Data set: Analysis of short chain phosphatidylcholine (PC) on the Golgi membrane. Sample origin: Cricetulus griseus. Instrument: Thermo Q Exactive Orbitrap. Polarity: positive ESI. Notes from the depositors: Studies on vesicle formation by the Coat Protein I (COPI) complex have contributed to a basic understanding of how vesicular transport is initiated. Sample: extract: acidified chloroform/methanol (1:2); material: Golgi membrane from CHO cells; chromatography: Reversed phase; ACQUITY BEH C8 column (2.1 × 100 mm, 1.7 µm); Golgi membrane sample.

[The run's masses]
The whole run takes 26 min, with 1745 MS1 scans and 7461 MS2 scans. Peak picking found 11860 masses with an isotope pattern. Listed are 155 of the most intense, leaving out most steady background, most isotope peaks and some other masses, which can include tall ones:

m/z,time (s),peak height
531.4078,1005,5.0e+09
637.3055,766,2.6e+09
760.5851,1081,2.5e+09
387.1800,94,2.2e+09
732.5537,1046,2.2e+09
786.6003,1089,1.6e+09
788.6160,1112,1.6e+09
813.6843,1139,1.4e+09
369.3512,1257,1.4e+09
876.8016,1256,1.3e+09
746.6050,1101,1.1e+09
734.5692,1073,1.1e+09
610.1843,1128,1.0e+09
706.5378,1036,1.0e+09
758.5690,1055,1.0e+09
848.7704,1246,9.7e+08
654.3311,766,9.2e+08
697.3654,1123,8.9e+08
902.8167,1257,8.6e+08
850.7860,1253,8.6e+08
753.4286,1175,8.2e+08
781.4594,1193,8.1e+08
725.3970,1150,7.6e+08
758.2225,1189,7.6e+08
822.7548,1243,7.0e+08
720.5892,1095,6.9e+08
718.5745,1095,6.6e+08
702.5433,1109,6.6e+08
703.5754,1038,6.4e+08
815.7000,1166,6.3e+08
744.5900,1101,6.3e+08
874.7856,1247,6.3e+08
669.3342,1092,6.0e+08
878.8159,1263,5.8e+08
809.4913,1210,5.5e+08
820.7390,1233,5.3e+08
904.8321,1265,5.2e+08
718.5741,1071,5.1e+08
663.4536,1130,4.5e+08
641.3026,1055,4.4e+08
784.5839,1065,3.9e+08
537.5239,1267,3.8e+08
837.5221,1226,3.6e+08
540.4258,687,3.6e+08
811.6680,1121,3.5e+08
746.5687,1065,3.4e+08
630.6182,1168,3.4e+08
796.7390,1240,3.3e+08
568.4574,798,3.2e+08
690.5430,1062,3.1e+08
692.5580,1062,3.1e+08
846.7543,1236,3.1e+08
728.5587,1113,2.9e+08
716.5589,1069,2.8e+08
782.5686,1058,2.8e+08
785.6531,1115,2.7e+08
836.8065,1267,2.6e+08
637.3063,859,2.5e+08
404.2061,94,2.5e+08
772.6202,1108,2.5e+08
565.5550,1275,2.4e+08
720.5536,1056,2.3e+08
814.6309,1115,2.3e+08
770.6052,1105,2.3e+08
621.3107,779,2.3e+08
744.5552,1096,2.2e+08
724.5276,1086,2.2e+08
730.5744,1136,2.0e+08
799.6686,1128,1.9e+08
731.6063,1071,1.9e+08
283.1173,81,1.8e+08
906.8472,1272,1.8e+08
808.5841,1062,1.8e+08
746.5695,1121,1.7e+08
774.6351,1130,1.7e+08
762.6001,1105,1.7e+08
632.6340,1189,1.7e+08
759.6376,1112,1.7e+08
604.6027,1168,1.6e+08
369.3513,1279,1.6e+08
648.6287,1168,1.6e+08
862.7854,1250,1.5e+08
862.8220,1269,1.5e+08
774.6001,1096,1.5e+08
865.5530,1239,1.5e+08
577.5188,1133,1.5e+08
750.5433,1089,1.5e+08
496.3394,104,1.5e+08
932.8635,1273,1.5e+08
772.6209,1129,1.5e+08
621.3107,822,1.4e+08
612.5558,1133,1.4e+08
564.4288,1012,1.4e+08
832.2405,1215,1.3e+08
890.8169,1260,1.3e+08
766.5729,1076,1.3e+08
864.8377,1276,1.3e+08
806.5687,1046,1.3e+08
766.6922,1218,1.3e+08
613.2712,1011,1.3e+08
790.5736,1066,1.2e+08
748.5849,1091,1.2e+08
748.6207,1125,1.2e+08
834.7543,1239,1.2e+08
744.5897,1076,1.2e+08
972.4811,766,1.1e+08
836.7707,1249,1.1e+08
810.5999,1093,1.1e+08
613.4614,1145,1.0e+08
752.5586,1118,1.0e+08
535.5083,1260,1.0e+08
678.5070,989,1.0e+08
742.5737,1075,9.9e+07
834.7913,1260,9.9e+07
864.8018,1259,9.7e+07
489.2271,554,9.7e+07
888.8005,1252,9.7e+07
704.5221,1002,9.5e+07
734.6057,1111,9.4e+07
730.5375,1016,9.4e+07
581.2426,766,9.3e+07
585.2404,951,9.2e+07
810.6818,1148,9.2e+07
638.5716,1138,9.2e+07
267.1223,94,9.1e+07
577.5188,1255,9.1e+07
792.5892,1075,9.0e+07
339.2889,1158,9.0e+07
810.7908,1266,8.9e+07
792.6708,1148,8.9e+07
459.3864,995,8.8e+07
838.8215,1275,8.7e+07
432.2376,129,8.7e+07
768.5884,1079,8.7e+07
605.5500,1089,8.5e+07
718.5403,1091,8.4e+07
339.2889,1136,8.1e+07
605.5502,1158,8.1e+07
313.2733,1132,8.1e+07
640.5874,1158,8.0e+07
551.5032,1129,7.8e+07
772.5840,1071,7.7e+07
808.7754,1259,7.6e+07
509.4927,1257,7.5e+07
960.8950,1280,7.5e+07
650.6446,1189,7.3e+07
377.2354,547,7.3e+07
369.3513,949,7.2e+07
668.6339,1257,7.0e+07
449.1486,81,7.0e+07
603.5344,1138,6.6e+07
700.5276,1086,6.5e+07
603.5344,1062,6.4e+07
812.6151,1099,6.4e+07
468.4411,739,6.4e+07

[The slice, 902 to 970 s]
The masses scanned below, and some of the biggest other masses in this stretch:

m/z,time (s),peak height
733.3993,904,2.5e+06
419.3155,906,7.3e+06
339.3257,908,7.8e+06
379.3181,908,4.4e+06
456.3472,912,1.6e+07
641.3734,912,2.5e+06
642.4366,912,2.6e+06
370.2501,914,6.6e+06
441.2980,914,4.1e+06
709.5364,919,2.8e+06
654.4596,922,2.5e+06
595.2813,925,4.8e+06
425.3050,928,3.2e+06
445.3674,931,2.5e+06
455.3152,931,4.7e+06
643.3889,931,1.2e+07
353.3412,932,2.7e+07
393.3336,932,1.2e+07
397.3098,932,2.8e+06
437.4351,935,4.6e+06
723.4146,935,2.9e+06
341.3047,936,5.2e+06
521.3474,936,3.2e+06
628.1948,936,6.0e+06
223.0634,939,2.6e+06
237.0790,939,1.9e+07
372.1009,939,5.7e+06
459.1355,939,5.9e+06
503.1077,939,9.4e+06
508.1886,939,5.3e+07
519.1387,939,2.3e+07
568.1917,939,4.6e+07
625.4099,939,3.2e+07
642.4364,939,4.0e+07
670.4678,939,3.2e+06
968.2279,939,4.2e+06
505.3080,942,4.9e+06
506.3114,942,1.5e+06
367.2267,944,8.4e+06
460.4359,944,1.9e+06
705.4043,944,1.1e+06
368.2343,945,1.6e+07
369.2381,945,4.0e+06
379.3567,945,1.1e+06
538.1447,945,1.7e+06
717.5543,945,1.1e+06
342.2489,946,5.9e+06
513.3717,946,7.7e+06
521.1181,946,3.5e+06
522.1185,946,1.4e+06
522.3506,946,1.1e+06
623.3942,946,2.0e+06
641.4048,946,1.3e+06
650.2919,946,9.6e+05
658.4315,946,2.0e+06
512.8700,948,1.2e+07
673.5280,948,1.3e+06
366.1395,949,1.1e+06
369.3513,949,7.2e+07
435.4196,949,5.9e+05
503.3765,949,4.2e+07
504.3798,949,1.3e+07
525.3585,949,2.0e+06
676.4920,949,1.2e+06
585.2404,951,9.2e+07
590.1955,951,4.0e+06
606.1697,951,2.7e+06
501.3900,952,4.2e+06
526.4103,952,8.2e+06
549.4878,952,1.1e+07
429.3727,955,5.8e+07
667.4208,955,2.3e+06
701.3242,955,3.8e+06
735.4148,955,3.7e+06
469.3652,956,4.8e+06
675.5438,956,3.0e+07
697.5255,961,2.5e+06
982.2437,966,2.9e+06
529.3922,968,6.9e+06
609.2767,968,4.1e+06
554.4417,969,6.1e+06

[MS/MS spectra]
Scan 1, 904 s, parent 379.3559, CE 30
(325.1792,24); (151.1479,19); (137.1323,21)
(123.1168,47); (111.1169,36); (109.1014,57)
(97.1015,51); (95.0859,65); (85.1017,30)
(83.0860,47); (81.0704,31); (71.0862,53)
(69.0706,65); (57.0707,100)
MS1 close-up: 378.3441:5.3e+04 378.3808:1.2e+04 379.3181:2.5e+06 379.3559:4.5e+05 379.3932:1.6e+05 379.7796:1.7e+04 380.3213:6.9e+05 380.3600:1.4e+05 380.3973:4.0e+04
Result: The ion is C25H47O2+.
Fragment ions:
- 57.0707 C4H9+
- 69.0706 C5H9+
- 71.0862 C5H11+
- 81.0704 C6H9+
- 83.0860 C6H11+
- 85.1017 C6H13+
- 95.0859 C7H11+
- 97.1015 C7H13+
- 109.1014 C8H13+
- 111.1169 C8H15+
- 137.1323 C10H17+
- 151.1479 C11H19+

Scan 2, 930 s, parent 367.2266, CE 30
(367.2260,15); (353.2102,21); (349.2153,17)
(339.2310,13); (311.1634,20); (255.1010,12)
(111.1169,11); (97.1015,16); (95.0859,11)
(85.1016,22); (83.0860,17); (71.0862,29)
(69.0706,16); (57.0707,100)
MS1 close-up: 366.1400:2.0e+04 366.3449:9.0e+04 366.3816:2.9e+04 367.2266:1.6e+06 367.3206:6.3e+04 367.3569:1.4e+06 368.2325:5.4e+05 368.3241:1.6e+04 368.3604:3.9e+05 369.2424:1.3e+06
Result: C24H31O3+; most likely C24H30O3 as [M+H]+. No structure assigned.
Fragment ions:
- 57.0707 C4H9+
- 69.0706 C5H9+
- 71.0862 C5H11+
- 83.0860 C6H11+
- 85.1016 C6H13+
- 95.0859 C7H11+
- 97.1015 C7H13+
- 111.1169 C8H15+
- 367.2260 C24H31O3+ (precursor)

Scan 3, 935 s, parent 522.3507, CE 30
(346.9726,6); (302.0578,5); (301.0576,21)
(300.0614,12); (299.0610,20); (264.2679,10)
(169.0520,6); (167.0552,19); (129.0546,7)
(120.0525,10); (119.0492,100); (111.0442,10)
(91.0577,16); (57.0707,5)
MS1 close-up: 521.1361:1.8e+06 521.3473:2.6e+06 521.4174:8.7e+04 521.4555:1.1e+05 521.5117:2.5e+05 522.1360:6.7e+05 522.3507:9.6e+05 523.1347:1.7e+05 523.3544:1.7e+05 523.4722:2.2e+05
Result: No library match. No confident formula. By mass alone: 129.0546 C6H9O3+, 111.0442 C6H7O2+.

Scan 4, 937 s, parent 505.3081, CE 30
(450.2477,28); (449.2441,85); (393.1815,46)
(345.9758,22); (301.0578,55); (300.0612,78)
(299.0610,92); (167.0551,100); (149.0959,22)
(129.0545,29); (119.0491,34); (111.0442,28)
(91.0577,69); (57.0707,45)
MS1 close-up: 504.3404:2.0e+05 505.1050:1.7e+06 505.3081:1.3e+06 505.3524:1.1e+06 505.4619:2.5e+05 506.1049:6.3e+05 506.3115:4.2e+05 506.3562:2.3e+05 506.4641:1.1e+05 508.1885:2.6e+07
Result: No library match. No confident formula. By mass alone: 129.0545 C6H9O3+, 111.0442 C6H7O2+. The spectrum may be mixed.

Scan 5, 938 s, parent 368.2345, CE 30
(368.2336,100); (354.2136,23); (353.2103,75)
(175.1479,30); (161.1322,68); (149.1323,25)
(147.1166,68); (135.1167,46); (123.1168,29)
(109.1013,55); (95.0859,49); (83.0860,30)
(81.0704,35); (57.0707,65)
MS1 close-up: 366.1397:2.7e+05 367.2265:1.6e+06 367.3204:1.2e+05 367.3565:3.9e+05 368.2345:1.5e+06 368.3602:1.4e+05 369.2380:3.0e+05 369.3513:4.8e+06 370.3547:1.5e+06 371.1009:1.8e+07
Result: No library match. Candidate ion formulas, none certain: C22H30N3O2+, score 0.09. By mass alone: 161.1322 C12H17+, 149.1323 C11H17+, 147.1166 C11H15+, 135.1167 C10H15+, 109.1013 C8H13+, 95.0859 C7H11+, 83.0860 C6H11+, 81.0704 C6H9+.

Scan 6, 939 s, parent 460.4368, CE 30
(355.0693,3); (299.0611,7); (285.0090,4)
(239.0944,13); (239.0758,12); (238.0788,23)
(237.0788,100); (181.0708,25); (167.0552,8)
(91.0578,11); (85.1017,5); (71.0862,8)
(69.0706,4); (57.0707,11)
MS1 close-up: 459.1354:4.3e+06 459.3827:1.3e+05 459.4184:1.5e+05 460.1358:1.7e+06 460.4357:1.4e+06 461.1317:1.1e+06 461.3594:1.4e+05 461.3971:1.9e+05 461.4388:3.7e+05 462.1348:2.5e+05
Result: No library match. No confident formula. By mass alone: 85.1017 C6H13+, 71.0862 C5H11+. The spectrum may be mixed.

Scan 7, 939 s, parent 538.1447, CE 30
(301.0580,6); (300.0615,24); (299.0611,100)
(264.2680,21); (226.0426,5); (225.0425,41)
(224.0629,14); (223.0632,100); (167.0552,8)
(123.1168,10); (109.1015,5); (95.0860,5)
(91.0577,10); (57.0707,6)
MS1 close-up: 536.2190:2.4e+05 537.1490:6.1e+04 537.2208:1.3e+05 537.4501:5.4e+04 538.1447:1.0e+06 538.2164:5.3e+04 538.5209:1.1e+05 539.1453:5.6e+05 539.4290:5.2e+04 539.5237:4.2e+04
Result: Likely siloxane background ion.

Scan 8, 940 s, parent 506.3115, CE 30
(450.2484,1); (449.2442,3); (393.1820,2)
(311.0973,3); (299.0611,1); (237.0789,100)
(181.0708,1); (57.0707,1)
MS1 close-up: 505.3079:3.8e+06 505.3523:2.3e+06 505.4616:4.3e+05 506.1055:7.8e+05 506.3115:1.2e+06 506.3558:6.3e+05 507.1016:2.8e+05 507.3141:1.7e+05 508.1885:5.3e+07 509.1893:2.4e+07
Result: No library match. Candidate ion formulas, none certain: C28H44NO7+, score 0.45. The spectrum may be mixed.

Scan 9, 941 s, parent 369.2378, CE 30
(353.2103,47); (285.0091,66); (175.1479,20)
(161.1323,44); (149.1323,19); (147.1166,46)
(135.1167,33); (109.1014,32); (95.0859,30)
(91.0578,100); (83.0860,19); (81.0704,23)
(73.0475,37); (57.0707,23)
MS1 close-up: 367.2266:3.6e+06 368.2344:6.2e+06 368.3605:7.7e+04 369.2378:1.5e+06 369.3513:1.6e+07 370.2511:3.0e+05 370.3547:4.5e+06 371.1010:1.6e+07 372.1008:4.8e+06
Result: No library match. No confident formula. By mass alone: 161.1323 C12H17+, 149.1323 C11H17+, 147.1166 C11H15+, 135.1167 C10H15+, 109.1014 C8H13+, 95.0859 C7H11+, 83.0860 C6H11+, 81.0704 C6H9+. The spectrum may be mixed.

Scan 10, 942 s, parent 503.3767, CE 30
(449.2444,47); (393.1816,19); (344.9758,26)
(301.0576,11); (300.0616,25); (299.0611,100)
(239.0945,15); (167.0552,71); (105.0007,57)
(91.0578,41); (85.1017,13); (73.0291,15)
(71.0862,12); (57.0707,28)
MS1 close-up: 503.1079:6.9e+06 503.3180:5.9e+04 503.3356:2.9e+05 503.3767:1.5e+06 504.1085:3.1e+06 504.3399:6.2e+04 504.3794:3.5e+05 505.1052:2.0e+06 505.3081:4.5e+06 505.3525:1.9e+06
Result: Tentative composition C28H55O5S+. A better scan would help confirm this. Much of the strong signal is not assigned to this ion. The spectrum may be mixed.

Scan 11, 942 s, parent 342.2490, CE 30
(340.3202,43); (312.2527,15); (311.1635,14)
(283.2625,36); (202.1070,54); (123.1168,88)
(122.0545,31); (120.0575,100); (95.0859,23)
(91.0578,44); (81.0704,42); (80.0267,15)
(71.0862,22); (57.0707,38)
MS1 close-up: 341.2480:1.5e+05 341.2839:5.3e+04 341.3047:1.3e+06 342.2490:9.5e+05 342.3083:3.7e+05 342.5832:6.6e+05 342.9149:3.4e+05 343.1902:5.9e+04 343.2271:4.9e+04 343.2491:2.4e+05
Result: Likely multiply charged ion. This ion alone may not settle the call. The spectrum may be mixed.

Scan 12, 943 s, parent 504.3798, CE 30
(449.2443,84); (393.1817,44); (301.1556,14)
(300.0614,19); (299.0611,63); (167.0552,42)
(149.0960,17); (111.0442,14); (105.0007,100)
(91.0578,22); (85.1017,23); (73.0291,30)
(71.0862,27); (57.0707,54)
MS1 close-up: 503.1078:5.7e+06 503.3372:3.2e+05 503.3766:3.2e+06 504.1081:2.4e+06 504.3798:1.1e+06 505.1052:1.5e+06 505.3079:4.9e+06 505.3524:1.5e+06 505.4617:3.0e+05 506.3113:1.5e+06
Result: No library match. No confident formula. By mass alone: 149.0960 C10H13O+, 111.0442 C6H7O2+, 85.1017 C6H13+, 73.0291 C3H5O2+, 71.0862 C5H11+. The spectrum may be mixed.

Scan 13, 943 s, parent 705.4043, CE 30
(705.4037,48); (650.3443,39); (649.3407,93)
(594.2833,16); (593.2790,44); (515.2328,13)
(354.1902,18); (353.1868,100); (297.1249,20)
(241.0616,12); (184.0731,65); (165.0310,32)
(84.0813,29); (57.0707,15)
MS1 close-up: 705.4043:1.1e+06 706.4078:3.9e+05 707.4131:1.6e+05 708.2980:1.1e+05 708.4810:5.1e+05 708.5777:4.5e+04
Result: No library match. No confident formula. By mass alone: 84.0813 C5H10N+. Often a marker: 84.0813 (lysine or pipecolate immonium); isomers are possible.

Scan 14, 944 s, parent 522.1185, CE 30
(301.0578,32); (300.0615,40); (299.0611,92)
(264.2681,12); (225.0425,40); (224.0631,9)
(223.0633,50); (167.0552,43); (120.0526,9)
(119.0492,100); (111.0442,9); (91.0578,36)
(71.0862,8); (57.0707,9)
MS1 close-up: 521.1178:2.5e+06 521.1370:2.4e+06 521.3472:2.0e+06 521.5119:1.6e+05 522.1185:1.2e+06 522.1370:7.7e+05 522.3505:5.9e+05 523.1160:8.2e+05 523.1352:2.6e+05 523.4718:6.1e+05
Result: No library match. No confident formula. By mass alone: 111.0442 C6H7O2+, 71.0862 C5H11+. The spectrum may be mixed.

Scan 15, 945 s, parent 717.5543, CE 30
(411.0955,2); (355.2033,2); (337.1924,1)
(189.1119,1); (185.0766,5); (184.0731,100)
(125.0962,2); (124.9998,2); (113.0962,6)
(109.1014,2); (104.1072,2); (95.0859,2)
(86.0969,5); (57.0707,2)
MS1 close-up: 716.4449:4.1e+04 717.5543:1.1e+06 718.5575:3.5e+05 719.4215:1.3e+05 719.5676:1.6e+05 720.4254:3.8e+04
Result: Tentative composition C39H78N2O7P+.
Fragment ions:
- 86.0969 C5H12N+
- 113.0962 C7H13O+
- 184.0731 C5H15NO4P+

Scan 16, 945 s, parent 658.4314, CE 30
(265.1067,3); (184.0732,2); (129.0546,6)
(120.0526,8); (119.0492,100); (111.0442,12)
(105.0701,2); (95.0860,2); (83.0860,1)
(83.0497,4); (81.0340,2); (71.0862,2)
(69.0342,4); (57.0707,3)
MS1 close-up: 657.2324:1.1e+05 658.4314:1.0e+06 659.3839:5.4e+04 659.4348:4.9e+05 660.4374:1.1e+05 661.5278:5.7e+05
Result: C38H60NO8+; most likely C38H56O8 as [M+NH4]+. No structure assigned.
Fragment ions:
- 111.0442 C6H7O2+
- 119.0492 C8H7O+
- 129.0546 C6H9O3+

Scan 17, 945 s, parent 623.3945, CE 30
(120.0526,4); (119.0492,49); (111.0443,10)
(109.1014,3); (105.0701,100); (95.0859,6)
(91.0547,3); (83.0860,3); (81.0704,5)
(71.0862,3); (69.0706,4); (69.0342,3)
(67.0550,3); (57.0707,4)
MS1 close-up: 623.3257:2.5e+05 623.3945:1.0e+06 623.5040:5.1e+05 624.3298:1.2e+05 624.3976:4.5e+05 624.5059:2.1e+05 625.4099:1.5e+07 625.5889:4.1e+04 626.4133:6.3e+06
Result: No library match. Candidate ion formulas, none certain: C38H55O7+, score 0.80. Under C38H55O7+: fragment formulas: 119.0492 C8H7O+, 111.0443 C6H7O2+, 105.0701 C8H9+, 95.0859 C7H11+, 81.0704 C6H9+, 57.0707 C4H9+.

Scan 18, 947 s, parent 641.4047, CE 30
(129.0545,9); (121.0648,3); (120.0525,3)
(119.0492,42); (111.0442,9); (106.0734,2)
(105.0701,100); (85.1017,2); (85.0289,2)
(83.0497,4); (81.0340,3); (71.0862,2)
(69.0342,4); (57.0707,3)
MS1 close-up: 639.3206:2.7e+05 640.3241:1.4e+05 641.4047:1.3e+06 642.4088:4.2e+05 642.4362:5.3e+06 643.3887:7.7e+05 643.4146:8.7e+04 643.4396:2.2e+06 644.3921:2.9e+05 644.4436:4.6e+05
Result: Elutes with scan 16, and the two masses fit one molecule, C38H56O8, as [M+NH4]+ there and [M+H]+ here. That would make the ion C38H57O8+.
Fragment ions:
- 69.0342 C4H5O+
- 83.0497 C5H7O+
- 105.0701 C8H9+
- 111.0442 C6H7O2+
- 119.0492 C8H7O+
- 129.0545 C6H9O3+

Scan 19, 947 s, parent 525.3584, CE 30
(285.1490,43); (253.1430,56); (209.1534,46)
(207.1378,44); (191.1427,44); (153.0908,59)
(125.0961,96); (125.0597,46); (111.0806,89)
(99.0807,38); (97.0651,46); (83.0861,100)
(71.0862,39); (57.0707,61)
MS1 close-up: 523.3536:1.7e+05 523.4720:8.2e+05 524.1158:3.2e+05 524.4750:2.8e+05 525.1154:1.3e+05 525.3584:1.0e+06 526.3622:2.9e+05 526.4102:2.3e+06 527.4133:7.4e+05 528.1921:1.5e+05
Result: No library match. No confident formula. By mass alone: 125.0961 C8H13O+, 125.0597 C7H9O2+, 111.0806 C7H11O+, 99.0807 C6H11O+, 97.0651 C6H9O+, 83.0861 C6H11+, 71.0862 C5H11+.

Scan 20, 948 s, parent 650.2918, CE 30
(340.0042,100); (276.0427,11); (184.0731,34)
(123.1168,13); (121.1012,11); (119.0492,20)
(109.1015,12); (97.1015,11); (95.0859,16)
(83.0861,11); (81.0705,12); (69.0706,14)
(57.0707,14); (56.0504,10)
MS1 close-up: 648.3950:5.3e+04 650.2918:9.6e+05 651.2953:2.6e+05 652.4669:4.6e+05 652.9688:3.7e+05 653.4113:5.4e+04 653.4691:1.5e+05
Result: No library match. No confident formula. By mass alone: 121.1012 C9H13+, 109.1015 C8H13+, 97.1015 C7H13+, 95.0859 C7H11+, 83.0861 C6H11+, 81.0705 C6H9+, 69.0706 C5H9+.

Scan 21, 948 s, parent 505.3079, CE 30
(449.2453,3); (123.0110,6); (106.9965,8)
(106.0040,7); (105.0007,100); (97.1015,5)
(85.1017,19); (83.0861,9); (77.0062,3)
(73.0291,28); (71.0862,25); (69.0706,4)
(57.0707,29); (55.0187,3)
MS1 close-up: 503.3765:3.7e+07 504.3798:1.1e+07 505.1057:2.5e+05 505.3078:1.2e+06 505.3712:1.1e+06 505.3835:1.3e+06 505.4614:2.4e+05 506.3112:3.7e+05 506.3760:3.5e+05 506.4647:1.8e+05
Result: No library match. No confident formula. By mass alone: 97.1015 C7H13+, 85.1017 C6H13+, 83.0861 C6H11+, 73.0291 C3H5O2+, 71.0862 C5H11+. The spectrum may be mixed.

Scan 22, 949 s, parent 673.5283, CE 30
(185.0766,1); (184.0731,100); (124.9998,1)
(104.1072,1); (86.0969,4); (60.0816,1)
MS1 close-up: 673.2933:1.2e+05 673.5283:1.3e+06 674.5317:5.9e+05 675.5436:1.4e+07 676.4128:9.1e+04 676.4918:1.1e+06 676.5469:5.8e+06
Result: [M+H]+ of SM 32:2;O2, C37H73N2O6P (rule-based lipid annotation).
Fragment ions:
- 86.0969 C5H12N+
- 184.0731 C5H15NO4P+

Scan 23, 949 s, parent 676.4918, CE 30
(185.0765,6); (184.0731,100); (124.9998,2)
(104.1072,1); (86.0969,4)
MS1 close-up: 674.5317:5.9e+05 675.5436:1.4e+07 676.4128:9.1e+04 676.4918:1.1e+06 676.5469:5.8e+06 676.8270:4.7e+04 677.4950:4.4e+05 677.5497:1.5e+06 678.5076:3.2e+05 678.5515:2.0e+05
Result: [M+H]+ of PC 28:1, C36H70NO8P.
Fragment ions:
- 86.0969 C5H12N+
- 184.0731 C5H15NO4P+

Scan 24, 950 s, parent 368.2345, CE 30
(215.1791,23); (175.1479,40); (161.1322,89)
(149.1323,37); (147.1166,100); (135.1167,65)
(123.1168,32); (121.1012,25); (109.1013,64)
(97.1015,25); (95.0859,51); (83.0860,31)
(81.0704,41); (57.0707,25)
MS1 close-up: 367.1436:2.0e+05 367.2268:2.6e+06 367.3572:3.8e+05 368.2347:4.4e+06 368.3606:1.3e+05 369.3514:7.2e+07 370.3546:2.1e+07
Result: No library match. Candidate ion formulas, none certain: C20H35NO3P+, score 0.19. By mass alone: 161.1322 C12H17+, 149.1323 C11H17+, 147.1166 C11H15+, 135.1167 C10H15+, 121.1012 C9H13+, 109.1013 C8H13+, 97.1015 C7H13+, 95.0859 C7H11+, 83.0860 C6H11+, 81.0704 C6H9+.

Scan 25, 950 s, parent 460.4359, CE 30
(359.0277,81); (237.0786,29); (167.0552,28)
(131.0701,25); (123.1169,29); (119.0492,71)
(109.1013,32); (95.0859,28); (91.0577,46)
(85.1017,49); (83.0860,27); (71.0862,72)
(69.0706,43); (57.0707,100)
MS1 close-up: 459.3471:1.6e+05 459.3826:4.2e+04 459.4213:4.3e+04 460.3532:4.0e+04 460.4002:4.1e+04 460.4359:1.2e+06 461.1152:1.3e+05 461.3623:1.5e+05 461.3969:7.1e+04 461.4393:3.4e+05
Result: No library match. No confident formula. By mass alone: 131.0701 C6H11O3+, 109.1013 C8H13+, 95.0859 C7H11+, 85.1017 C6H13+, 83.0860 C6H11+, 71.0862 C5H11+, 69.0706 C5H9+.

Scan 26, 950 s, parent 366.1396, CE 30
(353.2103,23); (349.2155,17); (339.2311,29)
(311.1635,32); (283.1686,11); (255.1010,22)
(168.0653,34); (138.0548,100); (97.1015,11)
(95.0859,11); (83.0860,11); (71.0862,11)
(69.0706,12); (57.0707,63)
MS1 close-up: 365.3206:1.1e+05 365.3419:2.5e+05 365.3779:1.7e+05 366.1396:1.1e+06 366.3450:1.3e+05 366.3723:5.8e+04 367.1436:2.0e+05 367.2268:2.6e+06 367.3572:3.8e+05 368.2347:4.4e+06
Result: The ion is C14H24NO10+. Likely class: Organooxygen compounds.
Fragment ions:
- 57.0707 C4H9+
- 69.0706 C5H9+
- 71.0862 C5H11+
- 83.0860 C6H11+
- 95.0859 C7H11+
- 97.1015 C7H13+
- 138.0548 C7H8NO2+
- 168.0653 C8H10NO3+
Possible structures (probability):
- 0.10 Gal.beta.1-4GlcNAc, CC(=O)NC1C(O)OC(CO)C(OC2OC(CO)C(O)C(O)C2O)C1O as [M+H-H2O]+
- 0.05 Glycan Lacto-N-biose, CC(=O)NC1C(O)OC(CO)C(O)C1OC1OC(CO)C(O)C(O)C1O as [M+H-H2O]+
- 0.04 beta-GlcpNAc-(1->6)-Galp, CC(=O)NC1C(OCC2OC(O)C(O)C(O)C2O)OC(CO)C(O)C1O as [M+H-H2O]+
- 0.03 CC(=O)NC1C(OC2C(CO)OC(C=O)C2O)OC(CO)C(O)C1O as [M+H]+
- 0.03 GlcNAcbeta1-3Galbeta, CC(=O)NC1C(OC2C(O)C(O)OC(CO)C2O)OC(CO)C(O)C1O as [M+H-H2O]+
- 0.75 something else

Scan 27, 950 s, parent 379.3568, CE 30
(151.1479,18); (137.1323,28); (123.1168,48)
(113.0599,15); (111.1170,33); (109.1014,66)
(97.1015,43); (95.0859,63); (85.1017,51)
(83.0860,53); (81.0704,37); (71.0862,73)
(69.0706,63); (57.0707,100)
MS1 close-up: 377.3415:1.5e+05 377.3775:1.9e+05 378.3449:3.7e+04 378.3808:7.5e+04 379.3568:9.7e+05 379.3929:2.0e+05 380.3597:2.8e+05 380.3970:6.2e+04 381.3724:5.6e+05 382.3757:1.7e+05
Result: The ion is C25H47O2+.
Fragment ions:
- 57.0707 C4H9+
- 69.0706 C5H9+
- 71.0862 C5H11+
- 81.0704 C6H9+
- 83.0860 C6H11+
- 85.1017 C6H13+
- 95.0859 C7H11+
- 97.1015 C7H13+
- 109.1014 C8H13+
- 111.1170 C8H15+
- 113.0599 C6H9O2+
- 137.1323 C10H17+
- 151.1479 C11H19+

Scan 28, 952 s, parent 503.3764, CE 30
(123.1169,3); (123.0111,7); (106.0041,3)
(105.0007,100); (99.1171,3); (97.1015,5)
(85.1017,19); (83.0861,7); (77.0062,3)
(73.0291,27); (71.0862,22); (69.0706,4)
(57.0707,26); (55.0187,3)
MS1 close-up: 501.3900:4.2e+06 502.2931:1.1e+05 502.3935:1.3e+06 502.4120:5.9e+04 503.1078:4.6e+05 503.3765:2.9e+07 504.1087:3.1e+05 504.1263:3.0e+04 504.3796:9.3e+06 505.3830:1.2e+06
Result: Tentative composition C28H55O5S+.
Fragment ions:
- 57.0707 C4H9+
- 69.0706 C5H9+
- 71.0862 C5H11+
- 73.0291 C3H5O2+
- 83.0861 C6H11+
- 85.1017 C6H13+
- 97.1015 C7H13+
- 105.0007 C3H5O2S+
- 123.0111 C3H7O3S+

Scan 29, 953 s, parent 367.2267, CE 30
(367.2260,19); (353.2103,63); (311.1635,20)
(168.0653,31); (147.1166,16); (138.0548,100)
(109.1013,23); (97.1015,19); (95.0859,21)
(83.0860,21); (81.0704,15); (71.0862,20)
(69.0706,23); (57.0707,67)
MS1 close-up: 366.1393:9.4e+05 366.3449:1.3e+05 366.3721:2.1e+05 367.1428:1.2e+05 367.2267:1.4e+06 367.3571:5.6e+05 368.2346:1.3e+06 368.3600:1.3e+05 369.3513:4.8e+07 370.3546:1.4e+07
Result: C24H31O3+; most likely C24H30O3 as [M+H]+. No structure assigned.
Fragment ions:
- 57.0707 C4H9+
- 69.0706 C5H9+
- 71.0862 C5H11+
- 81.0704 C6H9+
- 83.0860 C6H11+
- 95.0859 C7H11+
- 97.1015 C7H13+
- 109.1013 C8H13+
- 147.1166 C11H15+
- 367.2260 C24H31O3+ (precursor)

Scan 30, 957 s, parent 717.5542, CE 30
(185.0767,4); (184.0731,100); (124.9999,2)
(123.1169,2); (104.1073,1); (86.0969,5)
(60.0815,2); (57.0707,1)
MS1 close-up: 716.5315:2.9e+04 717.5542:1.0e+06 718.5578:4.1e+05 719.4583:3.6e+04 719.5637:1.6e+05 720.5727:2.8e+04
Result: C39H78N2O7P+; most likely C39H77N2O7P as [M+H]+. No structure assigned.
Fragment ions:
- 86.0969 C5H12N+
- 184.0731 C5H15NO4P+

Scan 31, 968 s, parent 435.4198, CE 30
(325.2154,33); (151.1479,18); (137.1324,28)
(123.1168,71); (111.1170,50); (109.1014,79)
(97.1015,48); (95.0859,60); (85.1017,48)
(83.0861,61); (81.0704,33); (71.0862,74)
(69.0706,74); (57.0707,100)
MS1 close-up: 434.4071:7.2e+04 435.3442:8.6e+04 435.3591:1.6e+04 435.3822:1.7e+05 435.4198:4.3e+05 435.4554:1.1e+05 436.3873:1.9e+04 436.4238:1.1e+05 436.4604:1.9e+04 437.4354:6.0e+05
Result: C29H55O2+; most likely C29H54O2 as [M+H]+. No structure assigned.
Fragment ions:
- 57.0707 C4H9+
- 69.0706 C5H9+
- 71.0862 C5H11+
- 81.0704 C6H9+
- 83.0861 C6H11+
- 85.1017 C6H13+
- 95.0859 C7H11+
- 97.1015 C7H13+
- 109.1014 C8H13+
- 111.1170 C8H15+
- 137.1324 C10H17+
- 151.1479 C11H19+

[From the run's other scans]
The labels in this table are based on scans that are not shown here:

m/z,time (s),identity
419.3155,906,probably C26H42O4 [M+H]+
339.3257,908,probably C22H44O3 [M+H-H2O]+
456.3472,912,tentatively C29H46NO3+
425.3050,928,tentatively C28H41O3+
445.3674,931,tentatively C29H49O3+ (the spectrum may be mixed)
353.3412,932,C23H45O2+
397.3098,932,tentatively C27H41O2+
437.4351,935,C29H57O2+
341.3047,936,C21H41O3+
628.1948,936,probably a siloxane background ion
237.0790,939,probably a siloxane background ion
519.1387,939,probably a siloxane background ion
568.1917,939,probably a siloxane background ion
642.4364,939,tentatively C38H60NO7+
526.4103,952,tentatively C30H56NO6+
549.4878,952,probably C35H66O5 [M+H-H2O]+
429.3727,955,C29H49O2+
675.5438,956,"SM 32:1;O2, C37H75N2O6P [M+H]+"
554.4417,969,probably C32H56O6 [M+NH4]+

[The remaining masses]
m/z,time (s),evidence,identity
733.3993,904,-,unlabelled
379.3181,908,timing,probably [M+Na]+ of the molecule that gives 339.3257 (C22H44O3)
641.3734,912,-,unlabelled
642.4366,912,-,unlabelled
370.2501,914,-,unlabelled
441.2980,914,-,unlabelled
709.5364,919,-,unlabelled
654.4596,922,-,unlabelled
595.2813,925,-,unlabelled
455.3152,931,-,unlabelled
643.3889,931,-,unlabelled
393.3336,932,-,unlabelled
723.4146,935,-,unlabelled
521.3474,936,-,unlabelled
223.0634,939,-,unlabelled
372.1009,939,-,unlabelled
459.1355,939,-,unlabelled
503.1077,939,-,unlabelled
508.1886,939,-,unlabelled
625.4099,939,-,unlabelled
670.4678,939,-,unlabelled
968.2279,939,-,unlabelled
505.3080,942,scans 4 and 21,unlabelled
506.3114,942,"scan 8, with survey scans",probably an isotope peak of 505.3080
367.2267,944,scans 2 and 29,probably C24H30O3 [M+H]+
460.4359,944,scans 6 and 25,unlabelled
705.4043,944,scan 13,unlabelled
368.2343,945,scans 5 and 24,unlabelled
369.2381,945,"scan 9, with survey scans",probably an isotope peak of 368.2343
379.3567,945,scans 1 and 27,C25H47O2+
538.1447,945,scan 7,probably a siloxane background ion
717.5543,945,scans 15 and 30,probably C39H77N2O7P [M+H]+
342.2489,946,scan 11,probably a multiply charged ion
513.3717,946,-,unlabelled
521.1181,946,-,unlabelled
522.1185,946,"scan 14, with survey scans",probably an isotope peak of 521.1181
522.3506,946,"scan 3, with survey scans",probably an isotope peak of 521.3474
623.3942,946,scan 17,unlabelled
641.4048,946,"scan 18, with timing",probably [M+H]+ of the molecule that gives 658.4315 (C38H56O8)
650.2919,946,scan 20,unlabelled
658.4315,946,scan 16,probably C38H56O8 [M+NH4]+
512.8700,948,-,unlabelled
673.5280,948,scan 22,"SM 32:2;O2, C37H73N2O6P [M+H]+"
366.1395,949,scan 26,C14H24NO10+
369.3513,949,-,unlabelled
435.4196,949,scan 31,probably C29H54O2 [M+H]+
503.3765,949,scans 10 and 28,tentatively C28H55O5S+ (the spectrum may be mixed)
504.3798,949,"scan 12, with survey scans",probably an isotope peak of 503.3765
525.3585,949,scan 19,unlabelled
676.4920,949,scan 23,"PC 28:1, C36H70NO8P [M+H]+"
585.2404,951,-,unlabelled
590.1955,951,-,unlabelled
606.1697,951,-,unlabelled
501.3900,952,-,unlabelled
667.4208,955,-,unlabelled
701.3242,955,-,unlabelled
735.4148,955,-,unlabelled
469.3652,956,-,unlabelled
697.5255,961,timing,probably [M+Na]+ of the molecule that gives 675.5438 (SM 32:1;O2)
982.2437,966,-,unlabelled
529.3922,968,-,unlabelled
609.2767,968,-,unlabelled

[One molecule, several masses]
- At 908 s, 2 masses probably come from one molecule, C22H44O3: 339.3257 [M+H-H2O]+ and 379.3181 [M+Na]+.
- At 946 s, 2 masses probably come from one molecule, C38H56O8: 658.4315 [M+NH4]+ and 641.4048 [M+H]+.
- At 956 s, 2 masses probably come from one molecule, SM 32:1;O2 (C37H75N2O6P): 675.5438 [M+H]+ and 697.5255 [M+Na]+.